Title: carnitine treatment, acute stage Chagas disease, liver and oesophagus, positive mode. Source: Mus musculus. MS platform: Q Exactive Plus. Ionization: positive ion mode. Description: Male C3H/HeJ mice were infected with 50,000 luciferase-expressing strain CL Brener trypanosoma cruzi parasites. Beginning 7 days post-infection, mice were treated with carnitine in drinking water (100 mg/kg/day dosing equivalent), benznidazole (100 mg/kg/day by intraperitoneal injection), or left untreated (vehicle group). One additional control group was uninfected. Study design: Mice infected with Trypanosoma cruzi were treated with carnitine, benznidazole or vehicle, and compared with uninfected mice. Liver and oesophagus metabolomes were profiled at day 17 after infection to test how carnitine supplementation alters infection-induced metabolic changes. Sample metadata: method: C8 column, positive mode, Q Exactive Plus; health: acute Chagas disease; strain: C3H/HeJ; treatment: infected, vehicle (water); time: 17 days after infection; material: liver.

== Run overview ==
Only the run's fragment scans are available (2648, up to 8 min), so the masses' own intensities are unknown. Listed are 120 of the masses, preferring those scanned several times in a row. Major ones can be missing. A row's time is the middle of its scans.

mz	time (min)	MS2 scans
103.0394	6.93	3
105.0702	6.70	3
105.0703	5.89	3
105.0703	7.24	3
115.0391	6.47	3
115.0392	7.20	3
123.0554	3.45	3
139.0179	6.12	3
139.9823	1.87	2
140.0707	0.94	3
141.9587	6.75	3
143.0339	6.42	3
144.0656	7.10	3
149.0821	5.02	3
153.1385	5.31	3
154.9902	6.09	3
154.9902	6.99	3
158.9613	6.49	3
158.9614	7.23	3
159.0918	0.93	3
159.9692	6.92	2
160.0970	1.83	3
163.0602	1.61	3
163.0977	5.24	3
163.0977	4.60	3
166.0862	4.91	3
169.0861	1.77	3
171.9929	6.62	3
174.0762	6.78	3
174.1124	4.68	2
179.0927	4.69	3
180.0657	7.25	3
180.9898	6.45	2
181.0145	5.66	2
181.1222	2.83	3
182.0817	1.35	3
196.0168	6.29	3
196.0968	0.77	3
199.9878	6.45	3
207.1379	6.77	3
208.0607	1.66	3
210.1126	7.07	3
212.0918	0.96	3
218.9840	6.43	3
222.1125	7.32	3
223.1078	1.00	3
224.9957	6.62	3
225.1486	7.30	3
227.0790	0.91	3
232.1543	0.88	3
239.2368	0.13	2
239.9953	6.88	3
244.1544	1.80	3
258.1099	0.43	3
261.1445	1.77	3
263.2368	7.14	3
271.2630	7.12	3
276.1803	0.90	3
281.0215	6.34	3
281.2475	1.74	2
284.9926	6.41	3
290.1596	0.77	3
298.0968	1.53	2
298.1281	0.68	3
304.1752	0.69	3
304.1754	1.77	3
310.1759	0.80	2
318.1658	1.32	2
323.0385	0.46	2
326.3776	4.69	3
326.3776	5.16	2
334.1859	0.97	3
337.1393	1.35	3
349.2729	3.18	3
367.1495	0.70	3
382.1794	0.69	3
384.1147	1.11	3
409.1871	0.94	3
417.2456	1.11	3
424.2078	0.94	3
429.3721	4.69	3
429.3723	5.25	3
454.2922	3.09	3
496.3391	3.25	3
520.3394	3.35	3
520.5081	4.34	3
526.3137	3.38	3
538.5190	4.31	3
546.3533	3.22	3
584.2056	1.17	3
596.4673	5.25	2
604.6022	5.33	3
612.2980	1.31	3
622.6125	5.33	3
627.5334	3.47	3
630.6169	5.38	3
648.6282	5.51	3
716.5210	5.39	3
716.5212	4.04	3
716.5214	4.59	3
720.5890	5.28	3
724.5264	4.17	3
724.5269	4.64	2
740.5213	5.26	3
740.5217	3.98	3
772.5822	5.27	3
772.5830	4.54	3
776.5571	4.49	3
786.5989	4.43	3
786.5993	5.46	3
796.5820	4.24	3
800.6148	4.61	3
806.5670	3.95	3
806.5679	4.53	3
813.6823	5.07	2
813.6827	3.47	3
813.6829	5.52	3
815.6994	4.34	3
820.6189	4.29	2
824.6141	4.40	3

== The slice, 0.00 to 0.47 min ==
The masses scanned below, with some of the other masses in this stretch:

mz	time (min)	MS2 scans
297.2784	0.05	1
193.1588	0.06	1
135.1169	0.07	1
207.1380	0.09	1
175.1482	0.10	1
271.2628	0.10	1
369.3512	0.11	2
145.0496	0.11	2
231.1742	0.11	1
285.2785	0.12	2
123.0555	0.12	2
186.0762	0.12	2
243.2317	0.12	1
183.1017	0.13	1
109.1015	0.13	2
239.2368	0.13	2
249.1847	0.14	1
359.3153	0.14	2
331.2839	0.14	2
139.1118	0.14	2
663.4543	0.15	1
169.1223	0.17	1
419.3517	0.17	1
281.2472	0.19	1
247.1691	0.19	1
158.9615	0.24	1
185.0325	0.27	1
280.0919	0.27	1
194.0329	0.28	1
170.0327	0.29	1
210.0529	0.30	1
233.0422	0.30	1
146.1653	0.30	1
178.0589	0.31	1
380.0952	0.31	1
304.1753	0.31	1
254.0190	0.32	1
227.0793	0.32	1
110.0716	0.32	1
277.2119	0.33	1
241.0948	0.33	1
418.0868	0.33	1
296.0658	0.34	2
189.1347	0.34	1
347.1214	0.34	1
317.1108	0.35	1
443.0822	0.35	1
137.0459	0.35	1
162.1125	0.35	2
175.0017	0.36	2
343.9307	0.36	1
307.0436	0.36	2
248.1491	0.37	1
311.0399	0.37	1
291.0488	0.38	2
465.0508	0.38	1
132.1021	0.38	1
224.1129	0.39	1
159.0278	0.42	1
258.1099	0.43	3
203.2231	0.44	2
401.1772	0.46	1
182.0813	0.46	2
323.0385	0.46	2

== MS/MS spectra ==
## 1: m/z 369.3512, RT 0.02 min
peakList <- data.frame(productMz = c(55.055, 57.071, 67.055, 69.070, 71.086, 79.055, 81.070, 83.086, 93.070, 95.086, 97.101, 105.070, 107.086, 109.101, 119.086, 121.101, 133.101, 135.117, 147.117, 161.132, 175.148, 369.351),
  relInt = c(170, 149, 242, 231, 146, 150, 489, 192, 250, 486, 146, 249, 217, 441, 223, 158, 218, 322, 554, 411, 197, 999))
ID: The ion is C27H45+. Estimated probability 1.00. Class: Steroids and steroid derivatives.
Annotated peaks:
55.055 C4H7+
57.071 C4H9+
67.055 C5H7+
69.070 C5H9+
71.086 C5H11+
79.055 C6H7+
81.070 C6H9+
83.086 C6H11+
93.070 C7H9+
95.086 C7H11+
97.101 C7H13+
105.070 C8H9+
107.086 C8H11+
109.101 C8H13+
119.086 C9H11+
121.101 C9H13+
133.101 C10H13+
135.117 C10H15+
147.117 C11H15+
161.132 C12H17+
175.148 C13H19+
369.351 C27H45+ precursor

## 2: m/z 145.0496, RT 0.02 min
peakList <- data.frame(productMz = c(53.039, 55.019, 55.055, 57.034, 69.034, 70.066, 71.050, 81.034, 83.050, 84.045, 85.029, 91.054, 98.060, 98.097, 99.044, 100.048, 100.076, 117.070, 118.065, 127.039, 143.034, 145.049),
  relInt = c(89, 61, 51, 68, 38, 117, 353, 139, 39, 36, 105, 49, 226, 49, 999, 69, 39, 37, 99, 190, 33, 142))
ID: C6H9O4+ fits the precursor's mass; [M+H]+ of C6H8O4. Structure not assigned.
Annotated peaks:
53.039 C4H5+ (loss of C2H4O4)
55.019 C3H3O+ (loss of C3H6O3)
55.055 C4H7+ (loss of C2H2O4)
57.034 C3H5O+ (loss of C3H4O3)
71.050 C4H7O+ (loss of C2H2O3)
81.034 C5H5O+ (loss of CH2O2 + H2O)
85.029 C4H5O2+ (loss of C2H4O2)
99.044 C5H7O2+ (loss of CH2O2)
127.039 C6H7O3+ (loss of H2O)
145.049 C6H9O4+ precursor

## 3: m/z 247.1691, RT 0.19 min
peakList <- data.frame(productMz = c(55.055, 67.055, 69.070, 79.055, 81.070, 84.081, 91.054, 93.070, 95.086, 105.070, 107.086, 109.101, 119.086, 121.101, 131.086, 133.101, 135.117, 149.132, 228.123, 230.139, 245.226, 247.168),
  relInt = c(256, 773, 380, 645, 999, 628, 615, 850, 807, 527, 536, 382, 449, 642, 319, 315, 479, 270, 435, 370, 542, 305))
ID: Low-mass fragments fit 135.117 C10H15+, 133.101 C10H13+, 131.086 C10H11+, 121.101 C9H13+, 119.086 C9H11+, 109.101 C8H13+, 107.086 C8H11+, 105.070 C8H9+, 95.086 C7H11+, 93.070 C7H9+, 91.054 C7H7+, 84.081 C5H10N+, 81.070 C6H9+, 79.055 C6H7+, 69.070 C5H9+, 67.055 C5H7+, 55.055 C4H7+. No confident formula. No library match.

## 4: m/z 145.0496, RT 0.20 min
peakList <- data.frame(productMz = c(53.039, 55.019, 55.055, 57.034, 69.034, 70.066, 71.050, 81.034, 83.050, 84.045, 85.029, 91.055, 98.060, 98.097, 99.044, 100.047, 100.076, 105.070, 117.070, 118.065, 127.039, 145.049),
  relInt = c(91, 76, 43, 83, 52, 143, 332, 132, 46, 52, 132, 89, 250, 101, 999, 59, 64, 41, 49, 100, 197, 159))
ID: C6H9O4+ fits the precursor's mass; [M+H]+ of C6H8O4. Structure not assigned.
Annotated peaks:
53.039 C4H5+ (loss of C2H4O4)
55.019 C3H3O+ (loss of C3H6O3)
55.055 C4H7+ (loss of C2H2O4)
57.034 C3H5O+ (loss of C3H4O3)
69.034 C4H5O+ (loss of C2H4O3)
71.050 C4H7O+ (loss of C2H2O3)
81.034 C5H5O+ (loss of CH2O2 + H2O)
83.050 C5H7O+ (loss of CH2O3)
85.029 C4H5O2+ (loss of C2H4O2)
99.044 C5H7O2+ (loss of CH2O2)
127.039 C6H7O3+ (loss of H2O)
145.049 C6H9O4+ precursor

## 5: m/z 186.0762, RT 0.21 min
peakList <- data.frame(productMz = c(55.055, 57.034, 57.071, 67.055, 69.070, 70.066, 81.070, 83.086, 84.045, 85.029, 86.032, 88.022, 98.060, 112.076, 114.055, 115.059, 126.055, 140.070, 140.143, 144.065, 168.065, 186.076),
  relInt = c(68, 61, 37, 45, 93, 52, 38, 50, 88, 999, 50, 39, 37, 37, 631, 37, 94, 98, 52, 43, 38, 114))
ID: The ion is C8H12NO4+. Estimated probability 0.99.
Annotated peaks:
55.055 C4H7+
57.034 C3H5O+
67.055 C5H7+
69.070 C5H9+
70.066 C4H8N+
83.086 C6H11+
84.045 C4H6NO+
85.029 C4H5O2+
114.055 C5H8NO2+ (loss of C3H4O2)
126.055 C6H8NO2+ (loss of C2H4O2)
140.070 C7H10NO2+ (loss of CH2O2)
144.065 C6H10NO3+ (loss of C2H2O)
186.076 C8H12NO4+ precursor

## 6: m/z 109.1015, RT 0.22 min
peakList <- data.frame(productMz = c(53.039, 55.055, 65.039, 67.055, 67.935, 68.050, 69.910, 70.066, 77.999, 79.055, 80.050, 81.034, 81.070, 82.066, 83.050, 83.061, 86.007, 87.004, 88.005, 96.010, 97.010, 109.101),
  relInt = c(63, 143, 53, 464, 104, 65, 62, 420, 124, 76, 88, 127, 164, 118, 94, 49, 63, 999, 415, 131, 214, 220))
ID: Precursor loses C2H4 to 81.070, C3H6 to 67.055. Low-mass fragments fit 81.070 C6H9+, 79.055 C6H7+, 67.055 C5H7+, 65.039 C5H5+, 55.055 C4H7+, 53.039 C4H5+. No confident formula. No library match.

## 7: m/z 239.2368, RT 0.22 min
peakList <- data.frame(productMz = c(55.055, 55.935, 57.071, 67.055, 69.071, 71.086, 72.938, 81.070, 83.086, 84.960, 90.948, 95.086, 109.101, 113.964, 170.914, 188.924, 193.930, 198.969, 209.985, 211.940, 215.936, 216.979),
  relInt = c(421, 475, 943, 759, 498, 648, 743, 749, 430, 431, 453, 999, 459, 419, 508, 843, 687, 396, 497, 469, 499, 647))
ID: The ion is C16H31O+. Some main peaks are unassigned, so the spectrum may be mixed.

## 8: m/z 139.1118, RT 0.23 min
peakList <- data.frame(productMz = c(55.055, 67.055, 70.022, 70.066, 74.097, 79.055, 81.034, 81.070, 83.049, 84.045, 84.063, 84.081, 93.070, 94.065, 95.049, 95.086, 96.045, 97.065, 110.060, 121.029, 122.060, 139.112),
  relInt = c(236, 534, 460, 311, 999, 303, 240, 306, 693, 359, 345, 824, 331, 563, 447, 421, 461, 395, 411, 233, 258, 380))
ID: Precursor loses C3H6 to 97.065, C2H6O to 93.070, C4H8 to 83.049. Low-mass fragments fit 97.065 C6H9O+, 95.086 C7H11+, 95.049 C6H7O+, 94.065 C6H8N+, 93.070 C7H9+, 84.081 C5H10N+, 83.049 C5H7O+, 81.070 C6H9+, 81.034 C5H5O+, 79.055 C6H7+, 70.066 C4H8N+, 67.055 C5H7+, 55.055 C4H7+. No confident formula. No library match.

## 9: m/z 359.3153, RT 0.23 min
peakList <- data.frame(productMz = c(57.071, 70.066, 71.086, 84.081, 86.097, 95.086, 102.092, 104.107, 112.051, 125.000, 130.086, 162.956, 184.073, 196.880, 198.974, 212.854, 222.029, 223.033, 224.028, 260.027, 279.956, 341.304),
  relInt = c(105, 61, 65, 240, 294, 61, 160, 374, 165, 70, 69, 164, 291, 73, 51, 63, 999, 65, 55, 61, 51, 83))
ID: Low-mass fragments fit 130.086 C6H12NO2+, 112.051 C4H6N3O+, 104.107 C5H14NO+, 102.092 C5H12NO+, 95.086 C7H11+, 86.097 C5H12N+, 84.081 C5H10N+, 71.086 C5H11+, 70.066 C4H8N+, 57.071 C4H9+. No confident formula. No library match.

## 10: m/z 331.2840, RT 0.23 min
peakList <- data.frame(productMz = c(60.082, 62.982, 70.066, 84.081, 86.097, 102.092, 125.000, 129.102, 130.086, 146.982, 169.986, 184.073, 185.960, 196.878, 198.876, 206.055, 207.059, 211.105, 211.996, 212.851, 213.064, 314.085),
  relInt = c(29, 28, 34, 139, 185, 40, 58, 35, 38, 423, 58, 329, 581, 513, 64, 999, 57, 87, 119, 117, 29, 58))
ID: Low-mass fragments fit 86.097 C5H12N+, 84.081 C5H10N+. No confident formula. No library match.

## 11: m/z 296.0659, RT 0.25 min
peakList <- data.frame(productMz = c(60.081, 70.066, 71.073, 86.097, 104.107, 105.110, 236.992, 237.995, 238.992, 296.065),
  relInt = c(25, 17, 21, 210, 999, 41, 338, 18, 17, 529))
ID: Best structure, with high confidence: Glycero-3-phosphocholine, C[N+](C)(C)CCOP(=O)([O-])OCC(O)CO (C8H20NO6P, [M+K]+). Estimated probability 0.95. Class: Glycerophospholipids.
Ranked candidates for C8H20NO6P [M+K]+:
Glycero-3-phosphocholine, C[N+](C)(C)CCOP(=O)([O-])OCC(O)CO: 0.95
not listed: 0.05
Annotated peaks:
86.097 C5H12N+
104.107 C5H14NO+ choline
236.992 C5H11KO6P+ (piece *CCOP(=O)([O-])OCC(O)CO)
296.065 C8H20KNO6P+ precursor

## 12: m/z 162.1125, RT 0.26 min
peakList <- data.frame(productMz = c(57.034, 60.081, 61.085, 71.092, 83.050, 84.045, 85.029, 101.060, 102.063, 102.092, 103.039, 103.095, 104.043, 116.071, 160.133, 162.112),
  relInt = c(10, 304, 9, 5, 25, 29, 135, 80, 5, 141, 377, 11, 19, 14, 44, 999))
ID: The ion is C7H16NO3+. Estimated probability 1.00. Class: Organonitrogen compounds.
Annotated peaks:
60.081 C3H10N+
83.050 C5H7O+
84.045 C4H6NO+
85.029 C4H5O2+
101.060 C5H9O2+ (loss of C2H7NO)
102.092 C5H12NO+ (loss of C2H4O2)
103.039 C4H7O3+ (loss of C3H9N)
162.112 C7H16NO3+ precursor

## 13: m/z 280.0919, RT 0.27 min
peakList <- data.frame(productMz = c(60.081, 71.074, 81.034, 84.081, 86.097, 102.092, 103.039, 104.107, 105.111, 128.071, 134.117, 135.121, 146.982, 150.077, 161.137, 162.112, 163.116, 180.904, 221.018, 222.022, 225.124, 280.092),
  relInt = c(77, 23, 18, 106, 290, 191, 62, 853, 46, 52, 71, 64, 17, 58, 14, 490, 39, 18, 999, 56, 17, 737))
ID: Appears at about the same time as scan 11, and the two masses fit one molecule, C8H20NO6P, as [M+K]+ there and [M+Na]+ here. Best structure, with high confidence: Glycero-3-phosphocholine, C[N+](C)(C)CCOP(=O)([O-])OCC(O)CO (C8H20NO6P, [M+Na]+). Estimated probability 0.92. Class: Glycerophospholipids.
Ranked candidates for C8H20NO6P [M+Na]+:
Glycero-3-phosphocholine, C[N+](C)(C)CCOP(=O)([O-])OCC(O)CO: 0.92
not listed: 0.08
Annotated peaks:
60.081 C3H10N+ protonated trimethylamine
84.081 C5H10N+
86.097 C5H12N+
102.092 C5H12NO+
103.039 C4H7O3+
104.107 C5H14NO+ choline
128.071 C6H10NO2+
134.117 C6H16NO2+
162.112 C7H16NO3+
221.018 C5H11NaO6P+ (piece *CCOP(=O)([O-])OCC(O)CO)
280.092 C8H20NNaO6P+ precursor

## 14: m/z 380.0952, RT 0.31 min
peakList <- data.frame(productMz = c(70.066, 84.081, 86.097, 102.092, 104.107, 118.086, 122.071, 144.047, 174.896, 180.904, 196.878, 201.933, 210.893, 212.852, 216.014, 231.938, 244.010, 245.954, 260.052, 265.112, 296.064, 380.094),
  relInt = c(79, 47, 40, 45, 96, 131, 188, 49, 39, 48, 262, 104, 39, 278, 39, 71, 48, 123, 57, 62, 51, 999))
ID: Low-mass fragments fit 122.071 C6H8N3+, 118.086 C5H12NO2+, 104.107 C5H14NO+, 102.092 C5H12NO+, 86.097 C5H12N+, 84.081 C5H10N+, 70.066 C4H8N+. No confident formula. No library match.

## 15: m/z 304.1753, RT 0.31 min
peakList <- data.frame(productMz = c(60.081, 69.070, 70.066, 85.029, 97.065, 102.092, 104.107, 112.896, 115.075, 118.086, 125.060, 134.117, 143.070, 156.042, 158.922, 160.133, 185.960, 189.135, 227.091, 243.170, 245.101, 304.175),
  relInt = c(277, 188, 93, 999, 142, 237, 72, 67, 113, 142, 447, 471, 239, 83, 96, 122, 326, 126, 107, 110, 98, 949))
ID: CAR 7:1;O2, C14H25NO6, [M+H]+; acylcarnitine by its class-specific fragments.
Annotated peaks:
60.081 C3H10N+
69.070 C5H9+
70.066 C4H8N+
85.029 C4H5O2+
97.065 C6H9O+
102.092 C5H12NO+
104.107 C5H14NO+
115.075 C6H11O2+
118.086 C5H12NO2+
125.060 C7H9O2+
134.117 C6H16NO2+
143.070 C7H11O3+
160.133 C8H18NO2+
227.091 C11H15O5+
304.175 C14H26NO6+ precursor

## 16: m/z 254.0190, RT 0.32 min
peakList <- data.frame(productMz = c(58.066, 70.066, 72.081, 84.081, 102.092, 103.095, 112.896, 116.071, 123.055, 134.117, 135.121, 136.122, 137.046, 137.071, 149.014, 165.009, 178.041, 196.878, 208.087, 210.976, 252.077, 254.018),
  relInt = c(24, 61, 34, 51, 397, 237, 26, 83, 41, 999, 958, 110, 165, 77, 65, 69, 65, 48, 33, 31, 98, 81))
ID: No confident formula. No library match.

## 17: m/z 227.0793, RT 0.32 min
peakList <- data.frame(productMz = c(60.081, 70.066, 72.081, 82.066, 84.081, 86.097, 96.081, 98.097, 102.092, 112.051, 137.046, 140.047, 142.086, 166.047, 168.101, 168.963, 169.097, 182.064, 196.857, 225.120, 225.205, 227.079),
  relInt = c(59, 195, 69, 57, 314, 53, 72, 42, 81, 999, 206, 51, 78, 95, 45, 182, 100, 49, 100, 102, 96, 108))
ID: Ion formula probably C8H16KN2O3+. This ion alone may not settle the call.

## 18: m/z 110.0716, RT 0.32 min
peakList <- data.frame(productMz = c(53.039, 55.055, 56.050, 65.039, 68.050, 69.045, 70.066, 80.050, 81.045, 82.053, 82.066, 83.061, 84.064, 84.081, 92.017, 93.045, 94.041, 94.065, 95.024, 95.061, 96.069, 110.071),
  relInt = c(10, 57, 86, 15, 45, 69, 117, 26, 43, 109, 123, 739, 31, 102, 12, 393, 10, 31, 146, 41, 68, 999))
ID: Ion C5H8N3+, likely [M+H]+ of C5H7N3; structure open. Estimated probability 0.86.
Ranked candidates for C5H7N3 [M+H]+:
2-(1H-imidazol-5-yl)ethenamine, NC=Cc1cnc[nH]1: 0.06
3,4-diaminopyridine, N=c1cc[nH]cc1N: 0.04
not listed: 0.90
Annotated peaks:
55.055 C4H7+ (loss of CHN3)
56.050 C3H6N+ (loss of C2H2N2)
68.050 C4H6N+ (loss of CH2N2)
69.045 C3H5N2+ (loss of C2H3N)
70.066 C4H8N+ (loss of CN2)
81.045 C4H5N2+ (loss of CH3N)
83.061 C4H7N2+ (loss of HCN)
93.045 C5H5N2+ (loss of NH3)
110.071 C5H8N3+ precursor

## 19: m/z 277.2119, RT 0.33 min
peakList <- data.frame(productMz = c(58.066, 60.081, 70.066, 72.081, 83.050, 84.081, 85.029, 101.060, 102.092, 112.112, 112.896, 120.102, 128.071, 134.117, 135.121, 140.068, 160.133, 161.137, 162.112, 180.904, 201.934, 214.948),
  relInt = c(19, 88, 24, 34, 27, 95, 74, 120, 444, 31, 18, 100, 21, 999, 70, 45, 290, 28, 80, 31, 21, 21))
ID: Low-mass fragments fit 134.117 C6H16NO2+, 120.102 C5H14NO2+, 102.092 C5H12NO+, 101.060 C5H9O2+, 84.081 C5H10N+, 60.081 C3H10N+. Ranked ion formulas (unconfirmed): C13H29N2O4+, score 0.42. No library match.

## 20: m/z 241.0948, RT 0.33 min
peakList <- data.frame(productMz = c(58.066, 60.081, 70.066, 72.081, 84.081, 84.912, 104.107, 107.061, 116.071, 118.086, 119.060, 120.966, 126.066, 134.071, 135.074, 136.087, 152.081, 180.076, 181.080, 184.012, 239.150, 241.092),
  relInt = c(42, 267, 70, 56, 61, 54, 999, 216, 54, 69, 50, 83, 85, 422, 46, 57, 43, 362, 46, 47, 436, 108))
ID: Ion formula probably C9H18KN2O3+. This ion alone may not settle the call. Estimated probability 0.88.
Annotated peaks:
58.066 C3H8N+
60.081 C3H10N+
70.066 C4H8N+
72.081 C4H10N+
84.081 C5H10N+
104.107 C5H14NO+
107.061 C6H7N2+
116.071 C5H10NO2+
118.086 C5H12NO2+
119.060 C7H7N2+

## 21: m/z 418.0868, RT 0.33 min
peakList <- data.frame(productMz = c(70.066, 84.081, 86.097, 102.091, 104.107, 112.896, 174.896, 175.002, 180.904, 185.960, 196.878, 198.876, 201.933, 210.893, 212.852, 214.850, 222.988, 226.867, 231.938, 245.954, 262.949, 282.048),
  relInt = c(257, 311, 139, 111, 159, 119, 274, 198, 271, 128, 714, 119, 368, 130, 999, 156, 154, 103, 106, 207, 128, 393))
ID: Likely inorganic or metal-containing ion. Estimated probability 0.65.

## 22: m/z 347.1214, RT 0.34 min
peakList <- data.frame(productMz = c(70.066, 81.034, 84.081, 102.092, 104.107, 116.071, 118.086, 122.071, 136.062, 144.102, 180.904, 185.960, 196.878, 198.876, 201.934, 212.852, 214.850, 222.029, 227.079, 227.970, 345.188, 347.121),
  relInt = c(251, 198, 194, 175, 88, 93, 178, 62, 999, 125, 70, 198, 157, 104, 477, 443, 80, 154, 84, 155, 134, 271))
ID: Low-mass fragments fit 122.071 C6H8N3+, 118.086 C5H12NO2+, 116.071 C5H10NO2+, 104.107 C5H14NO+, 102.092 C5H12NO+, 84.081 C5H10N+, 81.034 C5H5O+, 70.066 C4H8N+. No confident formula. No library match.

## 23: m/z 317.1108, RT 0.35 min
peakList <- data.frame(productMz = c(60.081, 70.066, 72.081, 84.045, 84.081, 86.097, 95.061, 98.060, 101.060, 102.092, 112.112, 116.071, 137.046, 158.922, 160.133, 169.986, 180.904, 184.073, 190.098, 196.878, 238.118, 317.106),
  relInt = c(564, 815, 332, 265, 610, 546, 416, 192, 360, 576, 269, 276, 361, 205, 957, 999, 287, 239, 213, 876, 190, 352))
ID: Low-mass fragments fit 116.071 C5H10NO2+, 112.112 C7H14N+, 102.092 C5H12NO+, 101.060 C5H9O2+, 98.060 C5H8NO+, 95.061 C5H7N2+, 86.097 C5H12N+, 84.081 C5H10N+, 84.045 C4H6NO+, 72.081 C4H10N+, 70.066 C4H8N+, 60.081 C3H10N+. No confident formula. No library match.

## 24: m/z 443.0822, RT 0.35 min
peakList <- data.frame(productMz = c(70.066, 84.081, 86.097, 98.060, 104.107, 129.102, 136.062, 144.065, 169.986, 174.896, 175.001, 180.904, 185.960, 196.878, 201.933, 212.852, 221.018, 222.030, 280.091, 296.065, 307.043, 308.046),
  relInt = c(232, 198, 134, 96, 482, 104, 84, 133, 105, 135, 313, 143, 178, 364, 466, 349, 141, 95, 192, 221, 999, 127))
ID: Likely inorganic or metal-containing ion. A better scan would help confirm this. Estimated probability 0.77.

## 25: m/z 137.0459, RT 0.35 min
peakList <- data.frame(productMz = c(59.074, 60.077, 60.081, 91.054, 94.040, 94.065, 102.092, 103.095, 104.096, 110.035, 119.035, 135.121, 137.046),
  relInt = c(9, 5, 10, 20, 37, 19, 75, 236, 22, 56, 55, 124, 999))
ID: The ion is C5H5N4O+.

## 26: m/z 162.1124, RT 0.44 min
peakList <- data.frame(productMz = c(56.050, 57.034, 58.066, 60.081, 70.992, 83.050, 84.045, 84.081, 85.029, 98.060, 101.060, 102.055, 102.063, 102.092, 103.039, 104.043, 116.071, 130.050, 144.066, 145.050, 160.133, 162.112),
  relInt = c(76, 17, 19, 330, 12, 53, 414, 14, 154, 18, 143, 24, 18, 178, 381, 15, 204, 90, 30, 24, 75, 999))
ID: The ion is C7H16NO3+. Estimated probability 1.00. Class: Organonitrogen compounds.
Annotated peaks:
56.050 C3H6N+
57.034 C3H5O+
58.066 C3H8N+
60.081 C3H10N+
83.050 C5H7O+
84.045 C4H6NO+
85.029 C4H5O2+
98.060 C5H8NO+
101.060 C5H9O2+ (loss of C2H7NO)
102.055 C4H8NO2+ (loss of C3H8O)
102.092 C5H12NO+ (loss of C2H4O2)
103.039 C4H7O3+ (loss of C3H9N)
116.071 C5H10NO2+ (loss of C2H6O)
162.112 C7H16NO3+ precursor

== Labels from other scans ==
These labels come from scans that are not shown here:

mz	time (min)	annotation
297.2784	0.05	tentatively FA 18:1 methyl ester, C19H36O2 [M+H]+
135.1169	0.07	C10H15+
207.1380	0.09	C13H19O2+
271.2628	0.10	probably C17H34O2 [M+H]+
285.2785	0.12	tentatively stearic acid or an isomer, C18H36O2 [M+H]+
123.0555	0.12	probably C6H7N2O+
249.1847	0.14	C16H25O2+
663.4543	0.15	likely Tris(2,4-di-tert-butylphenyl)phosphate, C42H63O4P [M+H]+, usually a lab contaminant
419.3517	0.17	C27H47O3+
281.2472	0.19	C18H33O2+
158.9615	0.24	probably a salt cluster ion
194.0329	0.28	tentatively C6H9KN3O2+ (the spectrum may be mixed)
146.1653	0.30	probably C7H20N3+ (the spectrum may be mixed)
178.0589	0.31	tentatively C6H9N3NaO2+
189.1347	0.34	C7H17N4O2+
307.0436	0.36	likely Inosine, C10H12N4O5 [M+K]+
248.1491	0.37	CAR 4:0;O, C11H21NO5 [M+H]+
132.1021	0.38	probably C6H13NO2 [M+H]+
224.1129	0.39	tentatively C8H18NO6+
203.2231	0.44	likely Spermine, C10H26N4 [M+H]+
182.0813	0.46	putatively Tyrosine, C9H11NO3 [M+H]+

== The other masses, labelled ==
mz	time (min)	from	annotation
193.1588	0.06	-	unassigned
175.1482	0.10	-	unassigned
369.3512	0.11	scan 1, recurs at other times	C27H45+ (perhaps background, or a peak's tail)
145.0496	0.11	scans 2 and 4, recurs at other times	probably C6H8O4 [M+H]+ (perhaps background, or a peak's tail)
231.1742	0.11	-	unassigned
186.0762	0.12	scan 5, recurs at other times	C8H12NO4+ (perhaps background, or a peak's tail)
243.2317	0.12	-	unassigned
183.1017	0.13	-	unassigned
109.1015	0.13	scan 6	unassigned
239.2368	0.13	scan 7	probably C16H31O+ (the spectrum may be mixed)
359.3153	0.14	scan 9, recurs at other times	unassigned (perhaps background, or a peak's tail)
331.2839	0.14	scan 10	unassigned
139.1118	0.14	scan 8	unassigned
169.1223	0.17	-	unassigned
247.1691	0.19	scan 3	unassigned
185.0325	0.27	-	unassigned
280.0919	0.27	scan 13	Glycero-3-phosphocholine, C8H20NO6P [M+Na]+
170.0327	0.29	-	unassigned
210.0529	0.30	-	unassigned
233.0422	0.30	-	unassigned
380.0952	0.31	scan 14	unassigned
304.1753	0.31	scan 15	CAR 7:1;O2, C14H25NO6 [M+H]+
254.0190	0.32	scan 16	unassigned
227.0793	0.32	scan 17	tentatively C8H16KN2O3+
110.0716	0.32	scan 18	probably C5H7N3 [M+H]+
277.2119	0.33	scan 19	unassigned
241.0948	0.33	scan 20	tentatively C9H18KN2O3+
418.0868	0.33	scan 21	probably an inorganic or metal-containing ion
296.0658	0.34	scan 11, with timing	probably [M+K]+ of the molecule that gives 280.0919 (Glycero-3-phosphocholine)
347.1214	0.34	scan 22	unassigned
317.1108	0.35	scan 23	unassigned
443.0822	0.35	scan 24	probably an inorganic or metal-containing ion
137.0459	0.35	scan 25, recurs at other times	probably C5H5N4O+ (perhaps background, or a peak's tail)
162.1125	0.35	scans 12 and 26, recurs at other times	C7H16NO3+ (perhaps background, or a peak's tail)
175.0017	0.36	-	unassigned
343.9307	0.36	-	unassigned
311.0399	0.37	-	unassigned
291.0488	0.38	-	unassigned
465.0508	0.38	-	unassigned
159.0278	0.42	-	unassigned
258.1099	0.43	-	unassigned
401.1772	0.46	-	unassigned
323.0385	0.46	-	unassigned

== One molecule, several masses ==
- At 0.27 min, 2 masses probably come from one molecule, Glycero-3-phosphocholine (C8H20NO6P): 280.0919 [M+Na]+ and 296.0658 [M+K]+.